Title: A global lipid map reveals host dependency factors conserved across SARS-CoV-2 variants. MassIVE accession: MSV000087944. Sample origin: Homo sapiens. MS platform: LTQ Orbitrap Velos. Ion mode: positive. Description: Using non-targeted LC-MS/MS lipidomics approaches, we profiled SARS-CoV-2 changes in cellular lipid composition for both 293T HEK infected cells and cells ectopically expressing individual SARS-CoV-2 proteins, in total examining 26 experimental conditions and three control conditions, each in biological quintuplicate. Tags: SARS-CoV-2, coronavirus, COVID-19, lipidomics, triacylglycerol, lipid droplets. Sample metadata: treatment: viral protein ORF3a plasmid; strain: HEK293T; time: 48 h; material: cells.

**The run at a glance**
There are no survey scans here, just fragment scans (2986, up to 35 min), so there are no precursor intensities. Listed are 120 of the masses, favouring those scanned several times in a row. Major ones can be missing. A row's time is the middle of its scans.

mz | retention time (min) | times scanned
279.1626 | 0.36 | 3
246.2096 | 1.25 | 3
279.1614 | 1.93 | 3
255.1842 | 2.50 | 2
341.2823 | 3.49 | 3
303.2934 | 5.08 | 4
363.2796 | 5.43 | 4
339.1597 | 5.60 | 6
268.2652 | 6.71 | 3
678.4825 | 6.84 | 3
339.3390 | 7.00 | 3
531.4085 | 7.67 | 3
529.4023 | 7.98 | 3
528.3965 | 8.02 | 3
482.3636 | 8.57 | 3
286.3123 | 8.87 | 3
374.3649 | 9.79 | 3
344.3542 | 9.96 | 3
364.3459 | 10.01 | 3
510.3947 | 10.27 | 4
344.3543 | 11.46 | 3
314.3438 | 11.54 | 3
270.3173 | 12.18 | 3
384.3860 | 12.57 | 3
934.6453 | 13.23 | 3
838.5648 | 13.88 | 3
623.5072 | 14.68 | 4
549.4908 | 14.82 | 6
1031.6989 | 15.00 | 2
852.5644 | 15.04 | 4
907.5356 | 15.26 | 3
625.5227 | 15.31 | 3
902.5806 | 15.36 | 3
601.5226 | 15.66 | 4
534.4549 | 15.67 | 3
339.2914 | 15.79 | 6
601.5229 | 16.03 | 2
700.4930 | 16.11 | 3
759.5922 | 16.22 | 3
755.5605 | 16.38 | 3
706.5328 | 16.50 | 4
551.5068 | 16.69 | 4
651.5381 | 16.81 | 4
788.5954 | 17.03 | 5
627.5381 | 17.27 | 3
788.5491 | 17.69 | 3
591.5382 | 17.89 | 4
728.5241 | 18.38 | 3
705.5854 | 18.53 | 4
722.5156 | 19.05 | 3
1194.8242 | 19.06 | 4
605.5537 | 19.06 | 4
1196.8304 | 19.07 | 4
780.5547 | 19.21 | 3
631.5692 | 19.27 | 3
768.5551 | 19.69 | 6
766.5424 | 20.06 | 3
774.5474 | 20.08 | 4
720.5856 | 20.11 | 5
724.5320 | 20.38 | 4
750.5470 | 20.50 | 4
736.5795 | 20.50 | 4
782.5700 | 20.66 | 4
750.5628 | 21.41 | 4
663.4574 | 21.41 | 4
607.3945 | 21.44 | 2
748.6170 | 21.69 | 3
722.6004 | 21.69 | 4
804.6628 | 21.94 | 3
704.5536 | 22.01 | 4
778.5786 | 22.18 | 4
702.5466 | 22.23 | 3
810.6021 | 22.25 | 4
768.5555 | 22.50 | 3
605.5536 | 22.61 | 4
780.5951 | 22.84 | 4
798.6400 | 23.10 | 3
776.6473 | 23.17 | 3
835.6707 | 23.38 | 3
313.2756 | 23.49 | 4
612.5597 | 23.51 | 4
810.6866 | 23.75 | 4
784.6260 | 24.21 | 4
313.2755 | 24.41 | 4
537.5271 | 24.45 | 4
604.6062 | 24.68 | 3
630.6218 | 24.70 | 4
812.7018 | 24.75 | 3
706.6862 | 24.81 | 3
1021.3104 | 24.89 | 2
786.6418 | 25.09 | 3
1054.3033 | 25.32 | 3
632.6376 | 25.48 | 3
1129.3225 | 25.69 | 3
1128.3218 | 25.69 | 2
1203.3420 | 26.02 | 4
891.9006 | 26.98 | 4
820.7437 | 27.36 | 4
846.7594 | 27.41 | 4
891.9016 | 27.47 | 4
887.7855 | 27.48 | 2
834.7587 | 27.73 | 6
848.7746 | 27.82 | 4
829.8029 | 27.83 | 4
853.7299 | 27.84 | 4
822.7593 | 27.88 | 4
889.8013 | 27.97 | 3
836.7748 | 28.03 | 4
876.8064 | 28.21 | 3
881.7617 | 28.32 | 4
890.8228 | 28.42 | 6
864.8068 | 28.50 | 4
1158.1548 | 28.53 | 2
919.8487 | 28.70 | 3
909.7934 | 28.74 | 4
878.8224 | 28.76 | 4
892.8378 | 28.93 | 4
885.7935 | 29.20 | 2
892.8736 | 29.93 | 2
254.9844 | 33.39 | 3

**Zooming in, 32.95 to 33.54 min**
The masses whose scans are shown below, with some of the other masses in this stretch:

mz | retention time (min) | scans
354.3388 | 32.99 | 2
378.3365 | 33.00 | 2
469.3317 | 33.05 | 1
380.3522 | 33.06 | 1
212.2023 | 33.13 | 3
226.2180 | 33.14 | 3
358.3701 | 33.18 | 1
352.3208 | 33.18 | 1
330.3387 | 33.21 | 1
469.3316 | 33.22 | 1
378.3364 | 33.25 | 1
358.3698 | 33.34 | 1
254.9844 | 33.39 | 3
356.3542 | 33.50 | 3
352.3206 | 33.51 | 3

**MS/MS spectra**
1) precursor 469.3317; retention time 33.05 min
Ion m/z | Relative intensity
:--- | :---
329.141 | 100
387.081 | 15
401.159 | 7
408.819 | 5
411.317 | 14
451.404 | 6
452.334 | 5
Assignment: Best ion formula, uncertain: C28H46NaO4+. A better scan would help confirm this. Some main peaks are unassigned, so the spectrum may be mixed.

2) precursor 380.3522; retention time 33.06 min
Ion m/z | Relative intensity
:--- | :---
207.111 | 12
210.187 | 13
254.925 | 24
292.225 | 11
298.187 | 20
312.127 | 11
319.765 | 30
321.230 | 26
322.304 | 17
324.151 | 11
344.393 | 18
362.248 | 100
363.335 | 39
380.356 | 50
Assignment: Best ion formula, uncertain: C22H47NNaO2+. Another ion of the same compound would help confirm this. Some main peaks are unassigned, so the spectrum may be mixed.

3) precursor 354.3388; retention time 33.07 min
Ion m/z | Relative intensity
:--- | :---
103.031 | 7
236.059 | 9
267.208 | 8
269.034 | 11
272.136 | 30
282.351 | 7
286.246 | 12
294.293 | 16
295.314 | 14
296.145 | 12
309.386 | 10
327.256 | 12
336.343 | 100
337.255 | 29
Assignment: Best ion formula, uncertain: C22H44NO2+. Some main peaks are unassigned, so the spectrum may be mixed.

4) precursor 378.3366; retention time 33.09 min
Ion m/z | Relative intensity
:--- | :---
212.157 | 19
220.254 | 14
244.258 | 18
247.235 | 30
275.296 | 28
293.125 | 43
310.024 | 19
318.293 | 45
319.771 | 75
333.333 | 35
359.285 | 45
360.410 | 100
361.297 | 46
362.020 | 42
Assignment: Best ion formula, uncertain: C22H45NNaO2+. Another ion of the same compound would help confirm this. Some main peaks are unassigned, so the spectrum may be mixed.

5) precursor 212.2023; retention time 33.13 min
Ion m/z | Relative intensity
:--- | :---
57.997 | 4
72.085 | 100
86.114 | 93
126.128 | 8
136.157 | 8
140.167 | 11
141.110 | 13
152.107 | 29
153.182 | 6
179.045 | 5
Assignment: Best ion formula, uncertain: C13H26NO+. A better scan would help confirm this. Some main peaks are unassigned, so the spectrum may be mixed.

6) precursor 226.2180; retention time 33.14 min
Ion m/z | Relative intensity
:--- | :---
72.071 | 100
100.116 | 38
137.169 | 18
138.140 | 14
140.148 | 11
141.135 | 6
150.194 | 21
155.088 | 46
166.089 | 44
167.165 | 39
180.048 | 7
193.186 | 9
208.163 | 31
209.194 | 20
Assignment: Best ion formula, uncertain: C14H28NO+. A better scan would help confirm this. Some main peaks are unassigned, so the spectrum may be mixed.

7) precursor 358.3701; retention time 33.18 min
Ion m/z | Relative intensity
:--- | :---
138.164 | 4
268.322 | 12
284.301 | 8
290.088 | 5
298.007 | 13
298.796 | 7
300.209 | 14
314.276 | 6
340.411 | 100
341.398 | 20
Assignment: Best ion formula, uncertain: C22H48NO2+. Some main peaks are unassigned, so the spectrum may be mixed.

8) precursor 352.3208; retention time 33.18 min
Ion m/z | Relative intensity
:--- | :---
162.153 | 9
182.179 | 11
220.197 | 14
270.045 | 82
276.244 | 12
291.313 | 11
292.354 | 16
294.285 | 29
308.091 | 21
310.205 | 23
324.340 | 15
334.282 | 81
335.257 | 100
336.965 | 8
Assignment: Best ion formula, uncertain: C20H43NNaO2+. Another ion of the same compound would help confirm this. Some main peaks are unassigned, so the spectrum may be mixed.

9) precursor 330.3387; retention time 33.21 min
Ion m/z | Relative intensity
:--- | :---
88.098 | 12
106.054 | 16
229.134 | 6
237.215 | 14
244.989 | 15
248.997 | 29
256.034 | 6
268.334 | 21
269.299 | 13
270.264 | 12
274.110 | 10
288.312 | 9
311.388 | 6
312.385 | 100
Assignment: Best ion formula, uncertain: C20H44NO2+. Some main peaks are unassigned, so the spectrum may be mixed.

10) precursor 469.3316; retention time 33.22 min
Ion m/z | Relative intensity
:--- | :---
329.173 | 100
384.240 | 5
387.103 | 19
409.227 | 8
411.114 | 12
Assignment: Best ion formula, uncertain: C28H46NaO4+. A better scan would help confirm this.

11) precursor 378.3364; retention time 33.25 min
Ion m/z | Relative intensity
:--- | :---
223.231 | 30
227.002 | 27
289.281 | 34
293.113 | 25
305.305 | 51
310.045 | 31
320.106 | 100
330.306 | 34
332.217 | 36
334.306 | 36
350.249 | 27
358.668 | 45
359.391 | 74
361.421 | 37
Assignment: Best ion formula, uncertain: C22H45NNaO2+. Another ion of the same compound would help confirm this. Some main peaks are unassigned, so the spectrum may be mixed.

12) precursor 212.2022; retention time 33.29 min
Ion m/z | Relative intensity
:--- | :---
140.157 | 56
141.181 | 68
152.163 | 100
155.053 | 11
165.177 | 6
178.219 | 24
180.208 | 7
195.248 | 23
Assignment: Best ion formula, uncertain: C13H26NO+. Some main peaks are unassigned, so the spectrum may be mixed.

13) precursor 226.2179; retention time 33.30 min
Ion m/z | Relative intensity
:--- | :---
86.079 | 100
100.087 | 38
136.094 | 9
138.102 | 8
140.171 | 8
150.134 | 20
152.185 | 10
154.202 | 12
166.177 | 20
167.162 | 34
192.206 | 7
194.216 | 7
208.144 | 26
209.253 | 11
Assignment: Best ion formula, uncertain: C14H28NO+. A better scan would help confirm this. Some main peaks are unassigned, so the spectrum may be mixed.

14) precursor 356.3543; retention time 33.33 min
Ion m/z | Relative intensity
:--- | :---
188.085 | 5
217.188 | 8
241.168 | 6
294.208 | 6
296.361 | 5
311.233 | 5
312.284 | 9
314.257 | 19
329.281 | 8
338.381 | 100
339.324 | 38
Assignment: Composition C22H46NO2+; not identified further. A better scan would help confirm this. Some main peaks are unassigned, so the spectrum may be mixed.

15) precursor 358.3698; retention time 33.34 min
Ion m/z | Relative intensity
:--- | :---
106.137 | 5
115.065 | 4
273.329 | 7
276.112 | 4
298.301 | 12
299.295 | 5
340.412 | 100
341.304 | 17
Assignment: Best ion formula, uncertain: C22H48NO2+.

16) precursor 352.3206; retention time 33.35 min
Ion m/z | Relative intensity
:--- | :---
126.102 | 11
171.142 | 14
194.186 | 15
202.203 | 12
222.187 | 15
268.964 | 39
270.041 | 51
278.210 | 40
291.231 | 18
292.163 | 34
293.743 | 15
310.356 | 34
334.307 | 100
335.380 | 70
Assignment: Best ion formula, uncertain: C20H43NNaO2+. Another ion of the same compound would help confirm this. Some main peaks are unassigned, so the spectrum may be mixed.

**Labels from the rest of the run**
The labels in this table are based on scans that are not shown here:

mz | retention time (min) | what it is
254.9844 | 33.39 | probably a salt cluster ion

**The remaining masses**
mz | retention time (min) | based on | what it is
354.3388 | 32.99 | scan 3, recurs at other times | tentatively C22H44NO2+ (the spectrum may be mixed) (perhaps background, or a peak's tail)
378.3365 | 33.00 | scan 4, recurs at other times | tentatively C22H45NNaO2+ (the spectrum may be mixed) (perhaps background, or a peak's tail)
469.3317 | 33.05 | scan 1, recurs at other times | tentatively C28H46NaO4+ (the spectrum may be mixed) (perhaps background, or a peak's tail)
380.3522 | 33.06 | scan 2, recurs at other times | tentatively C22H47NNaO2+ (the spectrum may be mixed) (perhaps background, or a peak's tail)
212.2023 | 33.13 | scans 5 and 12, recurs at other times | tentatively C13H26NO+ (the spectrum may be mixed) (perhaps background, or a peak's tail)
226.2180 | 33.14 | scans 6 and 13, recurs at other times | tentatively C14H28NO+ (the spectrum may be mixed) (perhaps background, or a peak's tail)
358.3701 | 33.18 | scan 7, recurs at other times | tentatively C22H48NO2+ (the spectrum may be mixed) (perhaps background, or a peak's tail)
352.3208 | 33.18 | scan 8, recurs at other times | tentatively C20H43NNaO2+ (the spectrum may be mixed) (perhaps background, or a peak's tail)
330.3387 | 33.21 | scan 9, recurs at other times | tentatively C20H44NO2+ (the spectrum may be mixed) (perhaps background, or a peak's tail)
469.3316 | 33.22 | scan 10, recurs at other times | tentatively C28H46NaO4+ (perhaps background, or a peak's tail)
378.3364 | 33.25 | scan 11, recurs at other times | tentatively C22H45NNaO2+ (the spectrum may be mixed) (perhaps background, or a peak's tail)
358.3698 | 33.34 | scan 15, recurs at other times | tentatively C22H48NO2+ (perhaps background, or a peak's tail)
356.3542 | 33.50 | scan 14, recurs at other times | probably C22H46NO2+ (the spectrum may be mixed) (perhaps background, or a peak's tail)
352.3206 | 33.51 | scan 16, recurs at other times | tentatively C20H43NNaO2+ (the spectrum may be mixed) (perhaps background, or a peak's tail)